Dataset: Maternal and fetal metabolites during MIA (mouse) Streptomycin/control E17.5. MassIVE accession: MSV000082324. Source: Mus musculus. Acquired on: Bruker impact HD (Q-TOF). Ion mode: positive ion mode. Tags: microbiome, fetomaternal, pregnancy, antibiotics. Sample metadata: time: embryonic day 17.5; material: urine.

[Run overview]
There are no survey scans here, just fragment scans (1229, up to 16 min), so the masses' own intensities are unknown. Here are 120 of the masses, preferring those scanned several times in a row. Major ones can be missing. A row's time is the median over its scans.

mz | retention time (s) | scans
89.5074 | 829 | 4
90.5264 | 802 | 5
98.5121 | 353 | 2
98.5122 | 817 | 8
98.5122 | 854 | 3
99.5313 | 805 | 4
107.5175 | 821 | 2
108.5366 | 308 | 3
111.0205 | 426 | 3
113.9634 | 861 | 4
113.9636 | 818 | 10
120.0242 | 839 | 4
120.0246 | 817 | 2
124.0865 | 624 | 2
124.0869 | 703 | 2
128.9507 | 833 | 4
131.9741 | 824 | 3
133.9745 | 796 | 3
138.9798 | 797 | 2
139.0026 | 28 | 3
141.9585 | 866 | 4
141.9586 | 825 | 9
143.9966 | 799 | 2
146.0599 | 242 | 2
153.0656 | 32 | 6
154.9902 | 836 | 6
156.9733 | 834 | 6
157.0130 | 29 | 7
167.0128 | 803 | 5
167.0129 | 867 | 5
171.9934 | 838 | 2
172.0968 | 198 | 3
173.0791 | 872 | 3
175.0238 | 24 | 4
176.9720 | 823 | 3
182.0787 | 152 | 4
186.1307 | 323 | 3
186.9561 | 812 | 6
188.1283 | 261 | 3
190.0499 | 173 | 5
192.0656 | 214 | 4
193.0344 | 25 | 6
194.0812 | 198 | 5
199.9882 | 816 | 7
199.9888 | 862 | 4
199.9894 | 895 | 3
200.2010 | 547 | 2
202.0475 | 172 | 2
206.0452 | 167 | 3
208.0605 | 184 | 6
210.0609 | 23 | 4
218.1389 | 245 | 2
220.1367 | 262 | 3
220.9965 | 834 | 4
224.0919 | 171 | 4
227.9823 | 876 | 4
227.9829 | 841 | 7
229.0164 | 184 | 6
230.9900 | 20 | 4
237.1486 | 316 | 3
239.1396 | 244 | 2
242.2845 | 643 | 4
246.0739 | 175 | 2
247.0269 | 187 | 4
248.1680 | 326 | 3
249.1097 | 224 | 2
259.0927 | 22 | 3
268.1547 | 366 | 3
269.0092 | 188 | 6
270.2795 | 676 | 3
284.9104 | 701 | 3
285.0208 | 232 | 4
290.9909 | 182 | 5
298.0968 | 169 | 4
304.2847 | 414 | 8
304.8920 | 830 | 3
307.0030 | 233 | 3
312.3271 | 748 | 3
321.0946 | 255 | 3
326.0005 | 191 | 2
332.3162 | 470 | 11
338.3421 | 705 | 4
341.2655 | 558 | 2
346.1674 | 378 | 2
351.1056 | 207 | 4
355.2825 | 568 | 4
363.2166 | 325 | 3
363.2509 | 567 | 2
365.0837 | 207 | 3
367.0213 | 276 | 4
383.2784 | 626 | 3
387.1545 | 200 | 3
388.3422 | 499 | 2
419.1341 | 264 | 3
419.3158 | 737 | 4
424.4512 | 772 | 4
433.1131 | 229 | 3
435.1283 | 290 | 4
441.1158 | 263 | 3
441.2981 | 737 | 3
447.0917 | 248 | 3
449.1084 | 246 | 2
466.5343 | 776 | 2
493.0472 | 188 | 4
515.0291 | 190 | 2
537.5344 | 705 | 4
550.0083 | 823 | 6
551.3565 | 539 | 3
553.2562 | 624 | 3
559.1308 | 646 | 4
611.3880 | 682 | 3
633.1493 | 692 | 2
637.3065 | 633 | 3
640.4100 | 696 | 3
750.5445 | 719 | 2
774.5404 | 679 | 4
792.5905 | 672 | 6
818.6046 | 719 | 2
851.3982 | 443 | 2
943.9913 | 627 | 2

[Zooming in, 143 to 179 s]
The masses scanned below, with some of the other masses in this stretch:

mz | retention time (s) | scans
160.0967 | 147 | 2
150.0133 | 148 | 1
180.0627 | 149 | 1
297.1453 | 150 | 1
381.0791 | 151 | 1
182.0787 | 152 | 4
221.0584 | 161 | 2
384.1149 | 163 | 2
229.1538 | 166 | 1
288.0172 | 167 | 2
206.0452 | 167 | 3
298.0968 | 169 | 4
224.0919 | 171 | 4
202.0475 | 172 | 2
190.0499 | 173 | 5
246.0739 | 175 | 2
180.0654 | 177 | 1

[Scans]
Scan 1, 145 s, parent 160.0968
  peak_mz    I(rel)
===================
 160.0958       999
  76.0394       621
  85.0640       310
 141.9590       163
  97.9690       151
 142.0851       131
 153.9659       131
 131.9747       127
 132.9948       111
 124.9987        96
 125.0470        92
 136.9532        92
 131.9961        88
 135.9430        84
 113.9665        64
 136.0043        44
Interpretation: The ion is C7H14NO3+. A better scan would help confirm this.

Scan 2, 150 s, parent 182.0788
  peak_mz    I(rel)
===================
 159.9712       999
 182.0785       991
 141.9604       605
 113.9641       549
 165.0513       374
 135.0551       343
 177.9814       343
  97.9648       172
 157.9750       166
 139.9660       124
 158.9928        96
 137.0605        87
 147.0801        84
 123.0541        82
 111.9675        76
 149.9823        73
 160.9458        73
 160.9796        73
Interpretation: Likely inorganic or metal-containing ion. A better scan would help confirm this. Confidence 0.78.

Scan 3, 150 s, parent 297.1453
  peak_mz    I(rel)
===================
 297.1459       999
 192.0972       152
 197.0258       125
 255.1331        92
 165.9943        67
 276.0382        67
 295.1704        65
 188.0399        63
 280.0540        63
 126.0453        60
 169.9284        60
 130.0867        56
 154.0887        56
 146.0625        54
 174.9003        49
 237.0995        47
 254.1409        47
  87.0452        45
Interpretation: The ion is C14H21N2O5+. A better scan would help confirm this.

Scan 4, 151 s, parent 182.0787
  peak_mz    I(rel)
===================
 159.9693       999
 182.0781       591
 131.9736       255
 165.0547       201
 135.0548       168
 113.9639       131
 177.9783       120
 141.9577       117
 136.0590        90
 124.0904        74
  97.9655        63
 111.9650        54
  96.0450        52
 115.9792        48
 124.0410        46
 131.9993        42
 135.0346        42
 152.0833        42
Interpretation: The ion is C7H13NNaO3+. Another ion of the same compound would help confirm this. Some main peaks are unassigned, so the spectrum may be mixed.

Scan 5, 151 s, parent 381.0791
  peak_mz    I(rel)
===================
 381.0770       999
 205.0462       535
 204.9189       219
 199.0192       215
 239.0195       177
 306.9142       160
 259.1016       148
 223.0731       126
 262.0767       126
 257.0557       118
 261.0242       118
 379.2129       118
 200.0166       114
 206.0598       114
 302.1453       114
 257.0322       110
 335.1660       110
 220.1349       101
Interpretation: Ion formula probably C15H18NaO10+.

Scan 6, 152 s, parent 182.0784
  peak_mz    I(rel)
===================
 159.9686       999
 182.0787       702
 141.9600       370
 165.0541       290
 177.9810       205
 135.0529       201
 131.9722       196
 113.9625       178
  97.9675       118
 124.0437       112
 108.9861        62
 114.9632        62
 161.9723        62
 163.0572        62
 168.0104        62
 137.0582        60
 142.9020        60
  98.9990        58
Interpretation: The ion is C7H13NNaO3+. Another ion of the same compound would help confirm this. Some main peaks are unassigned, so the spectrum may be mixed.

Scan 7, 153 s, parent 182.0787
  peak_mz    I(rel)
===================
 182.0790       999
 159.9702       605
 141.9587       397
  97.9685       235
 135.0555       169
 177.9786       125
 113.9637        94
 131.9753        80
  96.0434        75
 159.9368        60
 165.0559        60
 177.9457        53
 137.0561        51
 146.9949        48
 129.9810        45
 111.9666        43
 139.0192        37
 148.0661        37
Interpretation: The ion is C7H13NNaO3+. Another ion of the same compound would help confirm this. Some main peaks are unassigned, so the spectrum may be mixed.

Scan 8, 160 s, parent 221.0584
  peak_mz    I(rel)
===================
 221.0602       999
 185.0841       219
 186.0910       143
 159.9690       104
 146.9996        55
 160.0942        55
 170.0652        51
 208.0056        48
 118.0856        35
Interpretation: Ion formula probably C10H10ClN4+. Confidence 0.60.
Fragment ions: m/z 185.0841 C10H9N4+; m/z 221.0602 C10H10ClN4+ (precursor)

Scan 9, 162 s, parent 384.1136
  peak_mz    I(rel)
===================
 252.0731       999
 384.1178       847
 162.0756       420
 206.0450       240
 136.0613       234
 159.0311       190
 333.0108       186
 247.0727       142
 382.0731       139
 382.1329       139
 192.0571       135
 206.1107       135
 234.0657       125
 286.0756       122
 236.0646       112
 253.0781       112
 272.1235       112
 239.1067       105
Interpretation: Tentatively S-N6-succinyladenosine, O=C(O)CC(Nc1ncnc2c1ncn2C1OC(CO)C(O)C1O)C(=O)O (C14H17N5O8, [M+H]+). Confidence 0.54.
Fragment ions: m/z 162.0756 C6H12NO4+; m/z 247.0727 C12H11N2O4+; m/z 252.0731 C9H10N5O4+; m/z 272.1235 C11H18N3O5+; m/z 384.1178 C14H18N5O8+ (precursor)
Structure candidates for C14H17N5O8 [M+H]+, most likely first: S-N6-succinyladenosine, O=C(O)CC(Nc1ncnc2c1ncn2C1OC(CO)C(O)C1O)C(=O)O: 0.54; other: 0.46

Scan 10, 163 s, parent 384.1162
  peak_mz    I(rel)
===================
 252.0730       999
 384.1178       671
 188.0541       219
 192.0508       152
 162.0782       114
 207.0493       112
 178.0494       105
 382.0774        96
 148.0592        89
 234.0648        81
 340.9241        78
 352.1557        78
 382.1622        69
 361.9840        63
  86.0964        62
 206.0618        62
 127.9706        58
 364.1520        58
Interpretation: Tentatively S-N6-succinyladenosine, O=C(O)CC(Nc1ncnc2c1ncn2C1OC(CO)C(O)C1O)C(=O)O (C14H17N5O8, [M+H]+). Confidence 0.54. Likely class: Purine nucleosides.
Fragment ions: m/z 86.0964 C5H12N+; m/z 162.0782 C7H8N5+; m/z 178.0494 C9H8NO3+; m/z 252.0730 C9H10N5O4+; m/z 384.1178 C14H18N5O8+ (precursor)
Structure candidates for C14H17N5O8 [M+H]+, most likely first: S-N6-succinyladenosine, O=C(O)CC(Nc1ncnc2c1ncn2C1OC(CO)C(O)C1O)C(=O)O: 0.54; other: 0.46

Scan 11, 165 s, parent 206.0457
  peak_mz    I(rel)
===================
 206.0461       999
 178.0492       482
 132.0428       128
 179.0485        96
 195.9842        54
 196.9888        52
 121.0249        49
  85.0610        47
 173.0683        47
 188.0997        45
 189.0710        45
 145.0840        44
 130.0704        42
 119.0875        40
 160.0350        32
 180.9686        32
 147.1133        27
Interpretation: Ion C10H8NO4+, likely [M+H]+ of C10H7NO4; structure open. Confidence 0.83.
Fragment ions: m/z 178.0492 C9H8NO3+; m/z 206.0461 C10H8NO4+ (precursor)
Structure candidates for C10H7NO4 [M+H]+, most likely first: xanthurenic acid, O=C(O)c1cc(O)c2cccc(O)c2n1: 0.44; 6-hydroxykynurenic acid, O=C(O)c1cc(=O)c2cc(O)ccc2[nH]1: 0.06; 6,8-dihydroxyisoquinoline-3-carboxylic acid, O=C(O)c1cc2cc(O)cc(O)c2cn1: 0.03; other: 0.47

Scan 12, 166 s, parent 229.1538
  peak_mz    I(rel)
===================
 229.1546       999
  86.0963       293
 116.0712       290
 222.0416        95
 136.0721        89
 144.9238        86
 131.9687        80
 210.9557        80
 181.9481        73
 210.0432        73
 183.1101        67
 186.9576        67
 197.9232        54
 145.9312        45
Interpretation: No confident match or formula.

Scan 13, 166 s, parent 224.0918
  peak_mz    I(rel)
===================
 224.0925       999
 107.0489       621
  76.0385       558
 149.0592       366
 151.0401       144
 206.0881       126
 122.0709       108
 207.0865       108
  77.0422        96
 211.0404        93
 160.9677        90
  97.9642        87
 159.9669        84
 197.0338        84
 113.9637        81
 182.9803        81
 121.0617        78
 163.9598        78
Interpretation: Ion C11H14NO4+, likely [M+H]+ of C11H13NO4; structure open. Confidence 0.97.
Fragment ions: m/z 76.0385 C2H6NO2+; m/z 107.0489 C7H7O+; m/z 149.0592 C9H9O2+; m/z 151.0401 C8H7O3+; m/z 224.0925 C11H14NO4+ (precursor)
Structure candidates for C11H13NO4 [M+H]+, most likely first: 2-[3-(4-hydroxyphenyl)propanoylamino]acetic acid, O=C(O)CNC(=O)CCc1ccc(O)cc1: 0.47; 2-[3-(3-hydroxyphenyl)propanoylamino]acetic acid, O=C(O)CNC(=O)CCc1cccc(O)c1: 0.08; 6-hydroxyphenylpropionylglycine, O=C(O)CNC(=O)CCc1ccccc1O: 0.05; other: 0.40

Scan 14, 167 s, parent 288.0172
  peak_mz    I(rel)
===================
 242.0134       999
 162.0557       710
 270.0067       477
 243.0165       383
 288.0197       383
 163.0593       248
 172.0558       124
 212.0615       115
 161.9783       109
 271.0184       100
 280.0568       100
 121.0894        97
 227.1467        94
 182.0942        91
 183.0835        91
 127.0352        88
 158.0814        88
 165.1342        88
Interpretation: Losses from the precursor: H2O to 270.0067, CH2O2 to 242.0134. Formula candidates: C10H10NO7S+ 0.48; C12H12Cl2NO3+ 0.21.

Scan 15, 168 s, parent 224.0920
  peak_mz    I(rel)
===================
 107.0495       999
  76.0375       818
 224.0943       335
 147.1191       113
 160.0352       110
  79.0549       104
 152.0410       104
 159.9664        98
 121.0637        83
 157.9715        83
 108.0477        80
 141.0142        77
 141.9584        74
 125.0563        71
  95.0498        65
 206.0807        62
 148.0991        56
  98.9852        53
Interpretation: The ion is C11H14NO4+.

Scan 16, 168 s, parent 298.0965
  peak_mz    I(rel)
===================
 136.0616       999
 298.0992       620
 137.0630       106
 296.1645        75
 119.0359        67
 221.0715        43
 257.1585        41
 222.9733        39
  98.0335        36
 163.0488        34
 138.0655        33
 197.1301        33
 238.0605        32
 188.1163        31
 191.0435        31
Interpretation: [M+H]+ of C11H15N5O3S; a weak lead is 5'-methylthioadenosine, CSCC1OC(n2cnc3c(N)ncnc32)C(O)C1O or something close to it. Confidence 0.60.
Fragment ions: m/z 119.0359 C5H3N4+; m/z 136.0616 C5H6N5+; m/z 221.0715 C6H13N4O3S+; m/z 298.0992 C11H16N5O3S+ (precursor)
Structure candidates for C11H15N5O3S [M+H]+, most likely first: 5'-methylthioadenosine, CSCC1OC(n2cnc3c(N)ncnc32)C(O)C1O: 0.34; other: 0.66

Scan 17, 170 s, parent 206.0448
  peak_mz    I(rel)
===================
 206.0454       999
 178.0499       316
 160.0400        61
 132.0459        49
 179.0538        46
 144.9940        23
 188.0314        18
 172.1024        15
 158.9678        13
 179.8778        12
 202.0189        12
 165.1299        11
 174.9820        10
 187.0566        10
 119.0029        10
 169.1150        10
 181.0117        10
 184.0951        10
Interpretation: Ion C10H8NO4+, likely [M+H]+ of C10H7NO4; structure open. A better scan would help confirm this. Confidence 0.93.
Fragment ions: m/z 132.0459 C8H6NO+; m/z 160.0400 C9H6NO2+; m/z 178.0499 C9H8NO3+; m/z 206.0454 C10H8NO4+ (precursor)
Structure candidates for C10H7NO4 [M+H]+, most likely first: xanthurenic acid, O=C(O)c1cc(O)c2cccc(O)c2n1: 0.47; 6-hydroxykynurenic acid, O=C(O)c1cc(=O)c2cc(O)ccc2[nH]1: 0.04; other: 0.49

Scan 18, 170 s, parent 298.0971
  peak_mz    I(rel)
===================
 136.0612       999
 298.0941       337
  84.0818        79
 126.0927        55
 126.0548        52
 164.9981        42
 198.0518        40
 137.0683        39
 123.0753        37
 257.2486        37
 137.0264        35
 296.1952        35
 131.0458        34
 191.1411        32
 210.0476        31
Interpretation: Likely 5'-methylthioadenosine, CSCC1OC(n2cnc3c(N)ncnc32)C(O)C1O or a close isomer (C11H15N5O3S, [M+H]+). Confidence 0.80.
Fragment ions: m/z 84.0818 C5H10N+; m/z 126.0548 C6H8NO2+; m/z 126.0927 C7H12NO+; m/z 136.0612 C5H6N5+; m/z 298.0941 C11H16N5O3S+ (precursor)
Structure candidates for C11H15N5O3S [M+H]+, most likely first: 5'-methylthioadenosine, CSCC1OC(n2cnc3c(N)ncnc32)C(O)C1O: 0.45; CC1(n2cnc3c(N)ncnc32)OC(CO)C(O)C1S: 0.04; other: 0.51

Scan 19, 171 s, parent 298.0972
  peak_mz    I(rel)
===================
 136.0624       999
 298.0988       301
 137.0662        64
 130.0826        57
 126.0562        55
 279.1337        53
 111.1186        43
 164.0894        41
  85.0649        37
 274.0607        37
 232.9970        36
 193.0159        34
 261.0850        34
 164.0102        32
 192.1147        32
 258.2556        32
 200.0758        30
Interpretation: Ion formula probably C11H16N5O3S+. Confidence 0.66.
Fragment ions: m/z 126.0562 C6H8NO2+; m/z 136.0624 C5H6N5+; m/z 298.0988 C11H16N5O3S+ (precursor)
Structure candidates for C11H15N5O3S [M+H]+, most likely first: 5'-methylthioadenosine, CSCC1OC(n2cnc3c(N)ncnc32)C(O)C1O: 0.09; CSC1C(O)C(CO)OC1n1cnc2c(N)ncnc21: 0.06; CC1(n2cnc3c(N)ncnc32)OC(CO)C(O)C1S: 0.05; other: 0.80

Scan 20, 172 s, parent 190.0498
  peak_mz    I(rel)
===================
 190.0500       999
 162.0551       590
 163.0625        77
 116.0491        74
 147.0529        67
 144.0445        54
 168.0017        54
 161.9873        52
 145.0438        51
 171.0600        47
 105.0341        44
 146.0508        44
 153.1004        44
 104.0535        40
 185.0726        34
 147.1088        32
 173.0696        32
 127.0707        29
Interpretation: [M+H]+ of C10H7NO3, probably Kynurenic acid, O=C(O)c1cc(=O)c2ccccc2[nH]1. A better scan would help confirm this. Confidence 0.72.
Fragment ions: m/z 105.0341 C7H5O+; m/z 116.0491 C8H6N+; m/z 144.0445 C9H6NO+; m/z 162.0551 C9H8NO2+; m/z 190.0500 C10H8NO3+ (precursor)
Structure candidates for C10H7NO3 [M+H]+, most likely first: Kynurenic acid, O=C(O)c1cc(=O)c2ccccc2[nH]1: 0.72; other: 0.28

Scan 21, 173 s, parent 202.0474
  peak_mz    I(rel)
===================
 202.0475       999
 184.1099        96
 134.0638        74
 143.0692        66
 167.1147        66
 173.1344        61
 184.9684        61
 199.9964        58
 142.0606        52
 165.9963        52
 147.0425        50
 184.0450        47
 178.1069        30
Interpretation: Ion formula probably C9H9NNaO3+. Another ion of the same compound would help confirm this.

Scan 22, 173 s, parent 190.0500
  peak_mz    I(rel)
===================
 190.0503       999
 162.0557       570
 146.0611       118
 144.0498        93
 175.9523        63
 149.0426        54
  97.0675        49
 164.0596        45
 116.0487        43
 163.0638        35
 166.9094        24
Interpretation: [M+H]+ of C10H7NO3, probably Kynurenic acid, O=C(O)c1cc(=O)c2ccccc2[nH]1. A better scan would help confirm this. Confidence 0.72.
Fragment ions: m/z 116.0487 C8H6N+; m/z 146.0611 C9H8NO+; m/z 162.0557 C9H8NO2+; m/z 190.0503 C10H8NO3+ (precursor)
Structure candidates for C10H7NO3 [M+H]+, most likely first: Kynurenic acid, O=C(O)c1cc(=O)c2ccccc2[nH]1: 0.72; other: 0.28

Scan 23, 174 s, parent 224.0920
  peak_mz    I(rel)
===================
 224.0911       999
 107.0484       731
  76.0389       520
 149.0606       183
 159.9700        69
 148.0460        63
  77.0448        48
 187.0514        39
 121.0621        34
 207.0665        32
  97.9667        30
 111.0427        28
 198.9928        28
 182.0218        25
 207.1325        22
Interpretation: Ion C11H14NO4+, likely [M+H]+ of C11H13NO4; structure open. A better scan would help confirm this. Confidence 0.87.
Fragment ions: m/z 76.0389 C2H6NO2+; m/z 107.0484 C7H7O+; m/z 149.0606 C9H9O2+; m/z 207.0665 C11H11O4+; m/z 224.0911 C11H14NO4+ (precursor)
Structure candidates for C11H13NO4 [M+H]+, most likely first: 2-[3-(4-hydroxyphenyl)propanoylamino]acetic acid, O=C(O)CNC(=O)CCc1ccc(O)cc1: 0.37; other: 0.63

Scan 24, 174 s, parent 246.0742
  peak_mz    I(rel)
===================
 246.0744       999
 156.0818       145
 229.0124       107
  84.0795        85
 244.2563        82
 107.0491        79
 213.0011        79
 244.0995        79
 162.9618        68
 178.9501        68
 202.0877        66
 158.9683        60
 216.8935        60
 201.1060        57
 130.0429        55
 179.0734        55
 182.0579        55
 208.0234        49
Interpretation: Appears at about the same time as scan 13, and the two masses fit one molecule, C11H13NO4, as [M+H]+ there and [M+Na]+ here. That would make the ion C11H13NNaO4+.

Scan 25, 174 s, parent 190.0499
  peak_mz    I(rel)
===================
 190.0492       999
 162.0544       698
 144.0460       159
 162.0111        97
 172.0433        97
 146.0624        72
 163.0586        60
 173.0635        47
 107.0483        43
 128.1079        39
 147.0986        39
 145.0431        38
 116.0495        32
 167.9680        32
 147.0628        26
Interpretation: [M+H]+ of C10H7NO3, probably Kynurenic acid, O=C(O)c1cc(=O)c2ccccc2[nH]1. A better scan would help confirm this. Confidence 0.72.
Fragment ions: m/z 107.0483 C7H7O+; m/z 116.0495 C8H6N+; m/z 144.0460 C9H6NO+; m/z 162.0544 C9H8NO2+; m/z 190.0492 C10H8NO3+ (precursor)
Structure candidates for C10H7NO3 [M+H]+, most likely first: Kynurenic acid, O=C(O)c1cc(=O)c2ccccc2[nH]1: 0.72; other: 0.28

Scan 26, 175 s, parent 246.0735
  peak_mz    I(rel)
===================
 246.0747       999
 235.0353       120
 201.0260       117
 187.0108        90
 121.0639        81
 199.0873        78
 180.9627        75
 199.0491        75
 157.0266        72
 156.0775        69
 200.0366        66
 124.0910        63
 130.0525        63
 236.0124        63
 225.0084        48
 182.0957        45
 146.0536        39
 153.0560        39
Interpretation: Appears at about the same time as scan 13, and together they fit one molecule, C11H13NO4, as [M+H]+ there and [M+Na]+ here. So this ion is probably C11H13NNaO4+.

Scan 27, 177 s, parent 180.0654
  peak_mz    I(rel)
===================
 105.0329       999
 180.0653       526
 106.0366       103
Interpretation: The ion is C9H10NO3+. Confidence 1.00. Likely class: Benzene and substituted derivatives.
Fragment ions: m/z 105.0329 C7H5O+; m/z 180.0653 C9H10NO3+ (precursor)

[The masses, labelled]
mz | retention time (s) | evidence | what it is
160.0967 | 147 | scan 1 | probably C7H14NO3+
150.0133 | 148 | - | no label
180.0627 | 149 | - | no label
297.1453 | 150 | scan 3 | probably C14H21N2O5+
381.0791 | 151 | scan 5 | tentatively C15H18NaO10+
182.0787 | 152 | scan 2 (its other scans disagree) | probably an inorganic or metal-containing ion
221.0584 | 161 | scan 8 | tentatively C10H10ClN4+
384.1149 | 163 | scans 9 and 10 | tentatively S-N6-succinyladenosine, C14H17N5O8 [M+H]+
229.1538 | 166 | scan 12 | no label
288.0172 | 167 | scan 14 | no label
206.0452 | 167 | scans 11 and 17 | probably C10H7NO4 [M+H]+
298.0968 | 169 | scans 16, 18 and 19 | likely 5'-methylthioadenosine or an isomer, C11H15N5O3S [M+H]+
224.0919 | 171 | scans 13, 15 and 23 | probably C11H13NO4 [M+H]+
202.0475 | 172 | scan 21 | tentatively C9H9NNaO3+
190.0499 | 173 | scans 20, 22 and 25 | likely Kynurenic acid, C10H7NO3 [M+H]+
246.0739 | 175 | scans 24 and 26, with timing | probably [M+Na]+ of the molecule that gives 224.0919 (C11H13NO4)
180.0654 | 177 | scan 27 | C9H10NO3+

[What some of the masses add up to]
- At 171 s, 2 masses probably come from one molecule, C11H13NO4: 224.0919 [M+H]+ and 246.0739 [M+Na]+.